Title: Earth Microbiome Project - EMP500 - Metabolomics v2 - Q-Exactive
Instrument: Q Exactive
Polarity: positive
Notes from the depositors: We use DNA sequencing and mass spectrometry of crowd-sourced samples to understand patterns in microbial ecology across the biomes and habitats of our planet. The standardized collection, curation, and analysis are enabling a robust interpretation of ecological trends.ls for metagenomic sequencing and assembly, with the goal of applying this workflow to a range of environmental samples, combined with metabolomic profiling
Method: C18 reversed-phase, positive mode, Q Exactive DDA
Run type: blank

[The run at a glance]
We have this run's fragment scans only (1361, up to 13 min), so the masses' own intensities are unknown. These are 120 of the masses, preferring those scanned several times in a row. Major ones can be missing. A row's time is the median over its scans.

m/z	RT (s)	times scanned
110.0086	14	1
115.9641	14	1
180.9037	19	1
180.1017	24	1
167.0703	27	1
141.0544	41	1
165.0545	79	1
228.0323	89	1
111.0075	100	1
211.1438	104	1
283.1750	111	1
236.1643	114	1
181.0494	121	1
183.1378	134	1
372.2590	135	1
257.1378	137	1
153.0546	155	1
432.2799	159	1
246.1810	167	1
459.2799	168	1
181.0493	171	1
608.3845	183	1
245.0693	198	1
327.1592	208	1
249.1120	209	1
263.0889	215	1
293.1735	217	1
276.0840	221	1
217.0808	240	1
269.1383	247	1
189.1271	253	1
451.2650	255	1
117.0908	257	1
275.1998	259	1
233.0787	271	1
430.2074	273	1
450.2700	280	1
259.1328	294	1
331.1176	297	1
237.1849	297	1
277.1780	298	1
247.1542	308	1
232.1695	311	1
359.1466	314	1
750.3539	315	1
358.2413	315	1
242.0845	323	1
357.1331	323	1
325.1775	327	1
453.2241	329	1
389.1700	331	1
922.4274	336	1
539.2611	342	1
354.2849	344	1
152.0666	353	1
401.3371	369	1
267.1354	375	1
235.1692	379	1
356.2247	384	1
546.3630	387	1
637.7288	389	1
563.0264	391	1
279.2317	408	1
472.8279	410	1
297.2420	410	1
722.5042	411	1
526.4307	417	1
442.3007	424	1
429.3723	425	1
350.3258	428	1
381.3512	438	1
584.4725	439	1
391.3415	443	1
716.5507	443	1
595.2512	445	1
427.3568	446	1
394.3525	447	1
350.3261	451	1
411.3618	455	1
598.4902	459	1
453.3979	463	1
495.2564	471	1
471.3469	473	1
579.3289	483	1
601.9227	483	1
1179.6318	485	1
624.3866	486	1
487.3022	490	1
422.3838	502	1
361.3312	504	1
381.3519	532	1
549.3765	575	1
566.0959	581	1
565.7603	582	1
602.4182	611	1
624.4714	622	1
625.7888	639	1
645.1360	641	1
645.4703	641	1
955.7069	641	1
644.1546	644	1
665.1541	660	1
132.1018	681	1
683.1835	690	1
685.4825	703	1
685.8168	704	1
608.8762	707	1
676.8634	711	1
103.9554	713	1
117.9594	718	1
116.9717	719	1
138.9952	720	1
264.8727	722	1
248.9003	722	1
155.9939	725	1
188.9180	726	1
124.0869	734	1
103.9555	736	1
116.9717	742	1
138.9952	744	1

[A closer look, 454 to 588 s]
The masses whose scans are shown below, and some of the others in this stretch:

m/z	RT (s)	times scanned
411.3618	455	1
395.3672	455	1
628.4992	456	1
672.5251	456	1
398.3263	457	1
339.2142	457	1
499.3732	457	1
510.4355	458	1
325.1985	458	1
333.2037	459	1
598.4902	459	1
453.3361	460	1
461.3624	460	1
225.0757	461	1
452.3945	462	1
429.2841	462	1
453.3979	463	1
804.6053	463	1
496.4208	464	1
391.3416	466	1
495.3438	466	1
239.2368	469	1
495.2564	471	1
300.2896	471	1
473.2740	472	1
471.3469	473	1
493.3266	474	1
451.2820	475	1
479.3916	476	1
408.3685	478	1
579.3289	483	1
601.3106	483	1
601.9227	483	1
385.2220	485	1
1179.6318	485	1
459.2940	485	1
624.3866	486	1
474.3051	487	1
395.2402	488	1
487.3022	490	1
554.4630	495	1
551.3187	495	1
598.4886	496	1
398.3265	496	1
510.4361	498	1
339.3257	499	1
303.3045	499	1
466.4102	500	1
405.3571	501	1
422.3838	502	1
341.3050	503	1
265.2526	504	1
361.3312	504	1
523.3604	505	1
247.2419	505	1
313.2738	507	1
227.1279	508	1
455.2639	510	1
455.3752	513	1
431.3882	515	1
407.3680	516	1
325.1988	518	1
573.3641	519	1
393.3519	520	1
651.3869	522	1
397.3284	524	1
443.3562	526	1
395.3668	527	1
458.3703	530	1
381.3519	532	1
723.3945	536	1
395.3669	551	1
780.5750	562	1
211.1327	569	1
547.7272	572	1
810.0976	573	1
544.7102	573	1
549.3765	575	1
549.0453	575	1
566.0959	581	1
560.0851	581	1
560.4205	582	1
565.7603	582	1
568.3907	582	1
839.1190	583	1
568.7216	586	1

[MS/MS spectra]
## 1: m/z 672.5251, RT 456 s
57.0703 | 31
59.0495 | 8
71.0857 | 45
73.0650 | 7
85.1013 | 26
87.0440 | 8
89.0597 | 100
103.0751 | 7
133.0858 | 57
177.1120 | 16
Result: [M+NH4]+ of C34H70O11; a weak lead is CCCCCCCCCCCCCCOCCOCCOCCOCCOCCOCCOCCOCCOCCOCCO or something close to it. Confidence 0.59.
Peak assignments: m/z 177.1120 C8H17O4+; m/z 133.0858 C6H13O3+; m/z 103.0751 C5H11O2+; m/z 89.0597 C4H9O2+; m/z 87.0440 C4H7O2+; m/z 85.1013 C6H13+; m/z 73.0650 C4H9O+; m/z 71.0857 C5H11+; m/z 59.0495 C3H7O+; m/z 57.0703 C4H9+

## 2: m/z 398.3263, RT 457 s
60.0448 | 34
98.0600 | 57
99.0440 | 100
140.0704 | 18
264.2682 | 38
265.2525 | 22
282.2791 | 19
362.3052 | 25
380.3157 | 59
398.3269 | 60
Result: Best ion formula, uncertain: C23H44NO4+. Confidence 0.89.
Peak assignments: m/z 398.3269 C23H44NO4+ (precursor); m/z 380.3157 C23H42NO3+; m/z 362.3052 C23H40NO2+; m/z 282.2791 C18H36NO+; m/z 265.2525 C18H33O+; m/z 264.2682 C18H34N+; m/z 140.0704 C7H10NO2+; m/z 99.0440 C5H7O2+; m/z 98.0600 C5H8NO+; m/z 60.0448 C2H6NO+

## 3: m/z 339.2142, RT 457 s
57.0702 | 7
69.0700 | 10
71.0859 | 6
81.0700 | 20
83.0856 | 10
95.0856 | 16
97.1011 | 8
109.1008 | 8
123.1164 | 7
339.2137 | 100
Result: Best ion formula, uncertain: C17H32NaO5+. Another ion of the same compound would help confirm this. Confidence 0.69.
Peak assignments: m/z 339.2137 C17H32NaO5+ (precursor); m/z 123.1164 C9H15+; m/z 109.1008 C8H13+; m/z 97.1011 C7H13+; m/z 95.0856 C7H11+; m/z 83.0856 C6H11+; m/z 81.0700 C6H9+; m/z 71.0859 C5H11+; m/z 69.0700 C5H9+; m/z 57.0702 C4H9+

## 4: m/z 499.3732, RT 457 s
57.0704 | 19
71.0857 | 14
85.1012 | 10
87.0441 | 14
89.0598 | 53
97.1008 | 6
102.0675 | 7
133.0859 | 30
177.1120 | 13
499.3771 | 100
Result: Fragments with one fitting formula: 133.0859 C6H13O3+, 97.1008 C7H13+, 89.0598 C4H9O2+, 87.0441 C4H7O2+, 85.1012 C6H13+, 71.0857 C5H11+, 57.0704 C4H9+.

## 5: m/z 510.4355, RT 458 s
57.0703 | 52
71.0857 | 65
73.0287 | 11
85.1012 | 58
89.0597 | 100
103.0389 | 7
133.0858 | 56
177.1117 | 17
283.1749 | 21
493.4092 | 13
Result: [M+NH4]+ of C27H56O7; a weak lead is CCCCCCCCCCCCCCCOCCOCCOCCOCCOCCOCCO or something close to it. Confidence 0.52. Likely class: Organooxygen compounds.
Structure candidates for C27H56O7 [M+NH4]+, most likely first: CCCCCCCCCCCCCCCOCCOCCOCCOCCOCCOCCO (0.36); CCCCCCCCCCCCOCCOCCOCCOCCOCCOCCOC(C)C (0.05); not listed (0.59)
Peak assignments: m/z 493.4092 C27H57O7+; m/z 283.1749 C12H27O7+; m/z 103.0389 C4H7O3+; m/z 85.1012 C6H13+; m/z 73.0287 C3H5O2+; m/z 71.0857 C5H11+; m/z 57.0703 C4H9+

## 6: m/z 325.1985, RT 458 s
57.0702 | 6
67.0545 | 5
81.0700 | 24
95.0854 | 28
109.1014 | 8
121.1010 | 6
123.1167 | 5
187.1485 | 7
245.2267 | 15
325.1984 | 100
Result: Fragments with one fitting formula: 123.1167 C9H15+, 121.1010 C9H13+, 109.1014 C8H13+, 95.0854 C7H11+, 81.0700 C6H9+, 67.0545 C5H7+, 57.0702 C4H9+. Formula candidates: C22H29S+, score 0.31.

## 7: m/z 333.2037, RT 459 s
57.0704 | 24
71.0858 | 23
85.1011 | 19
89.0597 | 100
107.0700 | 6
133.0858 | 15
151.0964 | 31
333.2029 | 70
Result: Best ion formula, uncertain: C18H30NaO4+. This spectrum alone may not be enough to confirm it. Confidence 0.61.
Peak assignments: m/z 333.2029 C18H30NaO4+ (precursor); m/z 151.0964 C6H15O4+; m/z 107.0700 C4H11O3+; m/z 85.1011 C6H13+; m/z 71.0858 C5H11+; m/z 57.0704 C4H9+

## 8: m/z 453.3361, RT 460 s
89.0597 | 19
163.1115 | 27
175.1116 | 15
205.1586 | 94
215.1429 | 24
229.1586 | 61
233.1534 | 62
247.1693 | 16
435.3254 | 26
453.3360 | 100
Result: Composition C30H45O3+; not identified further. This scan alone may not settle the call. Confidence 0.97.
Peak assignments: m/z 453.3360 C30H45O3+ (precursor); m/z 435.3254 C30H43O2+; m/z 247.1693 C16H23O2+; m/z 233.1534 C15H21O2+; m/z 229.1586 C16H21O+; m/z 215.1429 C15H19O+; m/z 205.1586 C14H21O+; m/z 175.1116 C12H15O+; m/z 163.1115 C11H15O+

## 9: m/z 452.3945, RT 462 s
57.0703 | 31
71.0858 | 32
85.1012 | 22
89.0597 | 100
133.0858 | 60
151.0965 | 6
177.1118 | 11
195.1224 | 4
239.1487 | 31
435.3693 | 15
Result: [M+NH4]+ of C24H50O6; a weak lead is CCCCCCCCCCCCCCOCCOCCOCCOCCOCCO or something close to it. Confidence 0.55. Likely class: Organooxygen compounds.
Peak assignments: m/z 435.3693 C24H51O6+; m/z 239.1487 C10H23O6+; m/z 195.1224 C8H19O5+; m/z 151.0965 C6H15O4+; m/z 85.1012 C6H13+; m/z 71.0858 C5H11+; m/z 57.0703 C4H9+

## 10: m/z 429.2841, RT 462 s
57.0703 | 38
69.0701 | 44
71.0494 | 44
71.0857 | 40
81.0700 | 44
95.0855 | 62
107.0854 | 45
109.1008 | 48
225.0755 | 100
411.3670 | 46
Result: C23H41O7+; most likely C23H40O7 as [M+H]+. No structure assigned. This scan alone may not settle the call. Confidence 0.83.
Peak assignments: m/z 225.0755 C11H13O5+; m/z 109.1008 C8H13+; m/z 107.0854 C8H11+; m/z 95.0855 C7H11+; m/z 81.0700 C6H9+; m/z 71.0857 C5H11+; m/z 71.0494 C4H7O+; m/z 69.0701 C5H9+; m/z 57.0703 C4H9+

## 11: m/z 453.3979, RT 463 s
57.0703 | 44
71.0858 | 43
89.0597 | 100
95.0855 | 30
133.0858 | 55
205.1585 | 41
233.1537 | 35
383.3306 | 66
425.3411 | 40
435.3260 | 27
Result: [M+NH4]+ of C24H50O6; a weak lead is CCCCCCCCCCCCCCOCCOCCOCCOCCOCCO or something close to it. The selected precursor is its M+1 isotope peak. Confidence 0.50.

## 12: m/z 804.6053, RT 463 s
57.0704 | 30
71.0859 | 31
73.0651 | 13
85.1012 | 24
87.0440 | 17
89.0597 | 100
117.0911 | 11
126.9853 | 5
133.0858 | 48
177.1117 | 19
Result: [M+NH4]+ of C40H82O14; a weak lead is CCCCCCCCCCCCCCOCCOCCOCCOCCOCCOCCOCCOCCOCCOCCOCCOCCOCCO or something close to it. Confidence 0.51.
Peak assignments: m/z 177.1117 C8H17O4+; m/z 133.0858 C6H13O3+; m/z 117.0911 C6H13O2+; m/z 89.0597 C4H9O2+; m/z 87.0440 C4H7O2+; m/z 85.1012 C6H13+; m/z 73.0651 C4H9O+; m/z 71.0859 C5H11+; m/z 57.0704 C4H9+

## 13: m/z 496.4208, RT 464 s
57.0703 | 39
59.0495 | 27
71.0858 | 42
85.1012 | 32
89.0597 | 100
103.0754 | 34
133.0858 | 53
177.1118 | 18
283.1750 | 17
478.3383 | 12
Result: [M+NH4]+ of C26H54O7; a weak lead is 3,6,9,12,15,18-Hexaoxadotriacontan-1-ol, CCCCCCCCCCCCCCOCCOCCOCCOCCOCCOCCO or something close to it. Confidence 0.56.
Peak assignments: m/z 283.1750 C12H27O7+; m/z 103.0754 C5H11O2+; m/z 85.1012 C6H13+; m/z 71.0858 C5H11+; m/z 59.0495 C3H7O+; m/z 57.0703 C4H9+

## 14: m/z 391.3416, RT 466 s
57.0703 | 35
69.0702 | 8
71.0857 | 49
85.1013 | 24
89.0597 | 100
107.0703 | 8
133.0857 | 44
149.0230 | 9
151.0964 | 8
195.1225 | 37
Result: [M+H]+ of C22H46O5; a weak lead is 2-[2-[2-(2-tetradecoxyethoxy)ethoxy]ethoxy]ethanol, CCCCCCCCCCCCCCOCCOCCOCCOCCO or something close to it. Confidence 0.64.
Peak assignments: m/z 195.1225 C8H19O5+; m/z 151.0964 C6H15O4+; m/z 107.0703 C4H11O3+; m/z 85.1013 C6H13+; m/z 71.0857 C5H11+; m/z 69.0702 C5H9+; m/z 57.0703 C4H9+

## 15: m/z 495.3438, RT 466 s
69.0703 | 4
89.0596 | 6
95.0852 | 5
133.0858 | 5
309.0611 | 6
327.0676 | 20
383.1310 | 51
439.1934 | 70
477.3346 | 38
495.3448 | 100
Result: Composition C30H48NaO4+; not identified further. This scan alone may not settle the call.

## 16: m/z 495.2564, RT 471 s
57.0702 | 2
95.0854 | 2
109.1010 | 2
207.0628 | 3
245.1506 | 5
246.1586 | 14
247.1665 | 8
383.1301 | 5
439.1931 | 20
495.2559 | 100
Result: C24H40NaO9+; most likely C24H40O9 as [M+Na]+. No structure assigned. Another ion of the same compound would help confirm this. Confidence 0.77.
Peak assignments: m/z 495.2559 C24H40NaO9+ (precursor); m/z 439.1931 C20H32NaO9+; m/z 383.1301 C16H24NaO9+; m/z 247.1665 C14H24NaO2+; m/z 245.1506 C14H22NaO2+; m/z 207.0628 C9H12NaO4+; m/z 109.1010 C8H13+; m/z 95.0854 C7H11+; m/z 57.0702 C4H9+

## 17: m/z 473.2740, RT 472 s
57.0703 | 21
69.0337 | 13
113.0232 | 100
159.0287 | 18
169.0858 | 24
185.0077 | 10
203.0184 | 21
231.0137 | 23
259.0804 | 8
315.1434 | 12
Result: Comes out with scan 16, and together they fit one molecule, C24H40O9, as [M+Na]+ there and [M+H]+ here. That would make the ion C24H41O9+.
Structure candidates for C24H40O9 [M+H]+, most likely first: tetrabutyl oxolane-2,3,4,5-tetracarboxylate, CCCCOC(=O)C1OC(C(=O)OCCCC)C(C(=O)OCCCC)C1C(=O)OCCCC (0.15); tetrakis(2-methylpropyl) oxolane-2,3,4,5-tetracarboxylate, CC(C)COC(=O)C1OC(C(=O)OCC(C)C)C(C(=O)OCC(C)C)C1C(=O)OCC(C)C (0.13); not listed (0.72)
Peak assignments: m/z 315.1434 C15H23O7+; m/z 259.0804 C11H15O7+; m/z 231.0137 C8H7O8+; m/z 203.0184 C7H7O7+; m/z 185.0077 C7H5O6+; m/z 169.0858 C9H13O3+; m/z 159.0287 C6H7O5+; m/z 113.0232 C5H5O3+; m/z 69.0337 C4H5O+; m/z 57.0703 C4H9+

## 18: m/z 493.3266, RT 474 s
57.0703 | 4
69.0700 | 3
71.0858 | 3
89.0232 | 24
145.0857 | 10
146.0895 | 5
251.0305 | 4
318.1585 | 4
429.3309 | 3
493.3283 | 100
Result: Fragments with one fitting formula: 145.0857 C7H13O3+, 89.0232 C3H5O3+, 71.0858 C5H11+, 69.0700 C5H9+, 57.0703 C4H9+.

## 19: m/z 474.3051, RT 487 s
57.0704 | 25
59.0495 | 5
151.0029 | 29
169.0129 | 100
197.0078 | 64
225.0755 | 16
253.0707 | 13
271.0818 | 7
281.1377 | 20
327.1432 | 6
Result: C24H44NO8+; most likely C24H40O8 as [M+NH4]+. No structure assigned. Confidence 0.86.
Structure candidates for C24H40O8 [M+NH4]+, most likely first: CC(C)COC(=O)C1C(C(=O)OCC(C)C)C(C(=O)OCC(C)C)C1C(=O)OCC(C)C (0.17); CCCCOC(=O)C1C(C(=O)OCCCC)C(C(=O)OCCCC)C1C(=O)OCCCC (in silico) (0.06); not listed (0.77)
Peak assignments: m/z 253.0707 C12H13O6+; m/z 225.0755 C11H13O5+; m/z 197.0078 C8H5O6+; m/z 169.0129 C7H5O5+; m/z 59.0495 C3H7O+; m/z 57.0704 C4H9+

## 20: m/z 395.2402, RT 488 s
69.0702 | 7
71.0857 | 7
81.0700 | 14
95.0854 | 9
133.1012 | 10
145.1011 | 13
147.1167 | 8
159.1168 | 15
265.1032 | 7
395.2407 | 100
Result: Fragments with one fitting formula: 159.1168 C12H15+, 147.1167 C11H15+, 145.1011 C11H13+, 133.1012 C10H13+, 95.0854 C7H11+, 81.0700 C6H9+, 71.0857 C5H11+, 69.0702 C5H9+. Formula candidates: C20H36NaO6+, score 0.14; C26H35OS+, score 0.14.

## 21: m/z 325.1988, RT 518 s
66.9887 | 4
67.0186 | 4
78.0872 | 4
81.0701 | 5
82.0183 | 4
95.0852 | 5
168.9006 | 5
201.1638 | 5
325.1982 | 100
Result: Best ion formula, uncertain: C16H30NaO5+. Possibly formed in the source. Confidence 0.56.
Peak assignments: m/z 325.1982 C16H30NaO5+ (precursor); m/z 201.1638 C15H21+; m/z 95.0852 C7H11+; m/z 81.0701 C6H9+; m/z 67.0186 C4H3O+

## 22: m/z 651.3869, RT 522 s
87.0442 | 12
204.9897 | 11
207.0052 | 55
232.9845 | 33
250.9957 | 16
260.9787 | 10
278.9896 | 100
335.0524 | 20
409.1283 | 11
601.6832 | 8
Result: Fragments with one fitting formula: 87.0442 C4H7O2+. Formula candidates: C37H56NaO8+, score 0.41.

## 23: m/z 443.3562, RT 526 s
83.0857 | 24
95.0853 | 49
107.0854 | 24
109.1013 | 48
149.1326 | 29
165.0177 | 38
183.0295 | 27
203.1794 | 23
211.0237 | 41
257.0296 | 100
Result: Fragments with one fitting formula: 165.0177 C8H5O4+, 149.1326 C11H17+, 109.1013 C8H13+, 107.0854 C8H11+, 95.0853 C7H11+, 83.0857 C6H11+.

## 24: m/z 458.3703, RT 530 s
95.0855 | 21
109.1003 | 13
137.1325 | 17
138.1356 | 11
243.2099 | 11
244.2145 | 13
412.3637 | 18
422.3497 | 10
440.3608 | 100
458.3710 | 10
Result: Best ion formula, uncertain: C30H49O3+. The selected precursor is its M+1 isotope peak.

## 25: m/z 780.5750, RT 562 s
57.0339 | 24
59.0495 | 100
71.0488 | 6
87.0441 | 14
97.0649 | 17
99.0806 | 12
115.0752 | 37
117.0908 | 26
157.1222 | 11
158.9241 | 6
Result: Fragments with one fitting formula: 157.1222 C9H17O2+, 117.0908 C6H13O2+, 115.0752 C6H11O2+, 99.0806 C6H11O+, 97.0649 C6H9O+, 87.0441 C4H7O2+, 71.0488 C4H7O+, 59.0495 C3H7O+, 57.0339 C3H5O+.

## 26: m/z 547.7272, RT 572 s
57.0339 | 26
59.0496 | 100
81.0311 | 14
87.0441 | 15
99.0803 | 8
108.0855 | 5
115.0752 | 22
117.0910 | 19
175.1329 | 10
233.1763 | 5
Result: Fragments with one fitting formula: 117.0910 C6H13O2+, 115.0752 C6H11O2+, 99.0803 C6H11O+, 87.0441 C4H7O2+, 59.0496 C3H7O+, 57.0339 C3H5O+.

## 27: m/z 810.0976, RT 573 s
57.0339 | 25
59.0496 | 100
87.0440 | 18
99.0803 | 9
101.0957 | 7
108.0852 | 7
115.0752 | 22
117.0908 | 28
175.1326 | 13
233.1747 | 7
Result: Fragments with one fitting formula: 117.0908 C6H13O2+, 115.0752 C6H11O2+, 101.0957 C6H13O+, 99.0803 C6H11O+, 87.0440 C4H7O2+, 59.0496 C3H7O+, 57.0339 C3H5O+.

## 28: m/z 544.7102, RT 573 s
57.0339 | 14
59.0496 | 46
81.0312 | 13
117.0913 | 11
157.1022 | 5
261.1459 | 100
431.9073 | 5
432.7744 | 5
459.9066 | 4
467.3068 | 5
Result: Fragments with one fitting formula: 117.0913 C6H13O2+, 59.0496 C3H7O+, 57.0339 C3H5O+.

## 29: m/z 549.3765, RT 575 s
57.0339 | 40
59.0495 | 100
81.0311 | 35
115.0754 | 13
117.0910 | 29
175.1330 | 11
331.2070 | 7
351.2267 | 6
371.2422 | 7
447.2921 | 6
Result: Fragments with one fitting formula: 117.0910 C6H13O2+, 115.0754 C6H11O2+, 59.0495 C3H7O+, 57.0339 C3H5O+.

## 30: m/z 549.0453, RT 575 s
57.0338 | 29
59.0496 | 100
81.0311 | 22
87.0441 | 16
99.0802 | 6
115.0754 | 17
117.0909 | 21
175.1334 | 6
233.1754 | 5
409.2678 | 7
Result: Fragments with one fitting formula: 117.0909 C6H13O2+, 115.0754 C6H11O2+, 99.0802 C6H11O+, 87.0441 C4H7O2+, 59.0496 C3H7O+, 57.0338 C3H5O+.

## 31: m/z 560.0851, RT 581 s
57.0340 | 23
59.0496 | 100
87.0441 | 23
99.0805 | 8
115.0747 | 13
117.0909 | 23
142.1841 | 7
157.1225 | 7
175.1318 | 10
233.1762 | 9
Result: Fragments with one fitting formula: 157.1225 C9H17O2+, 117.0909 C6H13O2+, 99.0805 C6H11O+, 87.0441 C4H7O2+, 59.0496 C3H7O+, 57.0340 C3H5O+.

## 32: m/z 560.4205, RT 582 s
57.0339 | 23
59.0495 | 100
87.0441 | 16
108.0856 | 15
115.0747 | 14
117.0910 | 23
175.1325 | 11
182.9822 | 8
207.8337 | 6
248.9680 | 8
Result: Fragments with one fitting formula: 117.0910 C6H13O2+, 87.0441 C4H7O2+, 59.0495 C3H7O+, 57.0339 C3H5O+.

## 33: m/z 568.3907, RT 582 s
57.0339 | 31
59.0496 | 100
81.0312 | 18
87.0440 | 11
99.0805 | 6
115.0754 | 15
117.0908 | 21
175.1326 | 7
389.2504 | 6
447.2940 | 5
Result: Fragments with one fitting formula: 117.0908 C6H13O2+, 115.0754 C6H11O2+, 99.0805 C6H11O+, 87.0440 C4H7O2+, 59.0496 C3H7O+, 57.0339 C3H5O+.

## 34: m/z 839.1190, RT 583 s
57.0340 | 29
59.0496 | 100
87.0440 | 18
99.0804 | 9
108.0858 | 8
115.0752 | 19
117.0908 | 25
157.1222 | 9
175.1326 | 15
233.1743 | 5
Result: Fragments with one fitting formula: 157.1222 C9H17O2+, 117.0908 C6H13O2+, 115.0752 C6H11O2+, 99.0804 C6H11O+, 87.0440 C4H7O2+, 59.0496 C3H7O+, 57.0340 C3H5O+.

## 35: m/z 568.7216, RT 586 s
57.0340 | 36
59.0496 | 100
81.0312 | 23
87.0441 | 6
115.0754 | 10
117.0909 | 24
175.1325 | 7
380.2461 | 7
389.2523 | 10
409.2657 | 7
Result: Fragments with one fitting formula: 117.0909 C6H13O2+, 115.0754 C6H11O2+, 87.0441 C4H7O2+, 59.0496 C3H7O+, 57.0340 C3H5O+.

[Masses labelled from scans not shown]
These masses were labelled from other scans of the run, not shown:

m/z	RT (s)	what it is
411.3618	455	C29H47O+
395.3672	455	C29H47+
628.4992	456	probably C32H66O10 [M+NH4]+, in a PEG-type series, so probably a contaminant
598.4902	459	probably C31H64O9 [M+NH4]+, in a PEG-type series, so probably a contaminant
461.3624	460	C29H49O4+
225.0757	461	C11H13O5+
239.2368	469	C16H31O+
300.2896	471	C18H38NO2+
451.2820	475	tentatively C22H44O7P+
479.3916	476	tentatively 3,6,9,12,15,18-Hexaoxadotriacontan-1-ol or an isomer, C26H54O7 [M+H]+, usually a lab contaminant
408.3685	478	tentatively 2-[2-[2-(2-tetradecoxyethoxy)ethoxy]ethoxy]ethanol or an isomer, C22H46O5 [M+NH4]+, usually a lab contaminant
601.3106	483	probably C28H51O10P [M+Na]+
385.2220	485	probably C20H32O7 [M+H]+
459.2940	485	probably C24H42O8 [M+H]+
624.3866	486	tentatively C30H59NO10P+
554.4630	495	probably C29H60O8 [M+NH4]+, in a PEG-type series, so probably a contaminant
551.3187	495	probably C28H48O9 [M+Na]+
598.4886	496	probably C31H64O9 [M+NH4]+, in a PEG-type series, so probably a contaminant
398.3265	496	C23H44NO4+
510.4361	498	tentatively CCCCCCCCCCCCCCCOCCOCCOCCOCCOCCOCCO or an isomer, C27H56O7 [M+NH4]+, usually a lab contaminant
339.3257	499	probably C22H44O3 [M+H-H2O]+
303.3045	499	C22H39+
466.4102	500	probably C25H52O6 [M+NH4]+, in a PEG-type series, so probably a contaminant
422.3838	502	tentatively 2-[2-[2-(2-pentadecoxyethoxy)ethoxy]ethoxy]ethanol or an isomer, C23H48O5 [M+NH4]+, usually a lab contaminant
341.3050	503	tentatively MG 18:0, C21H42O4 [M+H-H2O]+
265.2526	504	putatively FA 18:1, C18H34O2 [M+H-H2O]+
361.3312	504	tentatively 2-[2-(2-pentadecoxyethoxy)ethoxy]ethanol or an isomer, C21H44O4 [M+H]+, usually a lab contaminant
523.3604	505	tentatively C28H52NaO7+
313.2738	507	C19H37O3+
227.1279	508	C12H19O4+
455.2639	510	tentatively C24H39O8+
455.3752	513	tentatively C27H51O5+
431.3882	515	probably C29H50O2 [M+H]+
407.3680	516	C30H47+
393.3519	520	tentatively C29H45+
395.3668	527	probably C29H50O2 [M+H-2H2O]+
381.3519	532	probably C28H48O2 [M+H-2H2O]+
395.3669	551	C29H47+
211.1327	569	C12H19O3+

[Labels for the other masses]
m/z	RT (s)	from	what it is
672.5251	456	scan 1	tentatively CCCCCCCCCCCCCCOCCOCCOCCOCCOCCOCCOCCOCCOCCOCCO or an isomer, C34H70O11 [M+NH4]+, usually a lab contaminant
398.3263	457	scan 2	tentatively C23H44NO4+
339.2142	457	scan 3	tentatively C17H32NaO5+
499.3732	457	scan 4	unknown
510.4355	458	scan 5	tentatively CCCCCCCCCCCCCCCOCCOCCOCCOCCOCCOCCO or an isomer, C27H56O7 [M+NH4]+, usually a lab contaminant
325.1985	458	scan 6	unknown
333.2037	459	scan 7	tentatively C18H30NaO4+
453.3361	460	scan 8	probably C30H45O3+
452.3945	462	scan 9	tentatively CCCCCCCCCCCCCCOCCOCCOCCOCCOCCO or an isomer, C24H50O6 [M+NH4]+, usually a lab contaminant
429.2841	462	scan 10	probably C23H40O7 [M+H]+
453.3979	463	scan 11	perhaps an isotope peak of C24H54NO6+
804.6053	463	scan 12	tentatively CCCCCCCCCCCCCCOCCOCCOCCOCCOCCOCCOCCOCCOCCOCCOCCOCCOCCO or an isomer, C40H82O14 [M+NH4]+, usually a lab contaminant
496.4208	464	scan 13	tentatively 3,6,9,12,15,18-Hexaoxadotriacontan-1-ol or an isomer, C26H54O7 [M+NH4]+, usually a lab contaminant
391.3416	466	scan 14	tentatively 2-[2-[2-(2-tetradecoxyethoxy)ethoxy]ethoxy]ethanol or an isomer, C22H46O5 [M+H]+, usually a lab contaminant
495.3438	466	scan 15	probably C30H48NaO4+
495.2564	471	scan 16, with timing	probably [M+Na]+ of the molecule that gives 473.2740 (C24H40O9)
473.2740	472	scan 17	probably C24H40O9 [M+H]+
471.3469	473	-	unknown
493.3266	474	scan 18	unknown
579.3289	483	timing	probably [M+H]+ of the molecule that gives 601.3106 (C28H51O10P)
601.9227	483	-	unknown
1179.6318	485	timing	probably [2M+Na]+ of the molecule that gives 601.3106 (C28H51O10P)
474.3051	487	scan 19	probably C24H40O8 [M+NH4]+
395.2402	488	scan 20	unknown
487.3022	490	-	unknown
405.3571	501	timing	probably [M+H]+ of the molecule that gives 422.3838 (C23H48O5), usually a lab contaminant
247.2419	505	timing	probably [M+H-2H2O]+ of the molecule that gives 265.2526 (putatively FA 18:1)
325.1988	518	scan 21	tentatively C16H30NaO5+
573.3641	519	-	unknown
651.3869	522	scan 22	unknown
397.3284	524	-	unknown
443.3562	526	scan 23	unknown
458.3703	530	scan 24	perhaps an isotope peak of C30H49O3+
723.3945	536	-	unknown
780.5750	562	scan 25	unknown
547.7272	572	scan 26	unknown
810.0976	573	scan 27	unknown
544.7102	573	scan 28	unknown
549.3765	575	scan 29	unknown
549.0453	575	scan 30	unknown
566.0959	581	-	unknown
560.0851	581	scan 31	unknown
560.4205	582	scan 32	unknown
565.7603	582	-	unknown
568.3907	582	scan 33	unknown
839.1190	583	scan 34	unknown
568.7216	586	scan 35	unknown

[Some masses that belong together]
- At 472 s, 2 masses probably come from one molecule, C24H40O9: 473.2740 [M+H]+ and 495.2564 [M+Na]+.
- At 483 s, 3 masses probably come from one molecule, C28H51O10P: 601.3106 [M+Na]+, 579.3289 [M+H]+ and 1179.6318 [2M+Na]+.
- At 502 s, 2 masses probably come from one molecule, tentatively 2-[2-[2-(2-pentadecoxyethoxy)ethoxy]ethoxy]ethanol or an isomer (C23H48O5), usually a lab contaminant: 422.3838 [M+NH4]+ and 405.3571 [M+H]+.
- At 504 s, 2 masses probably come from one molecule, putatively FA 18:1 (C18H34O2): 265.2526 [M+H-H2O]+ and 247.2419 [M+H-2H2O]+.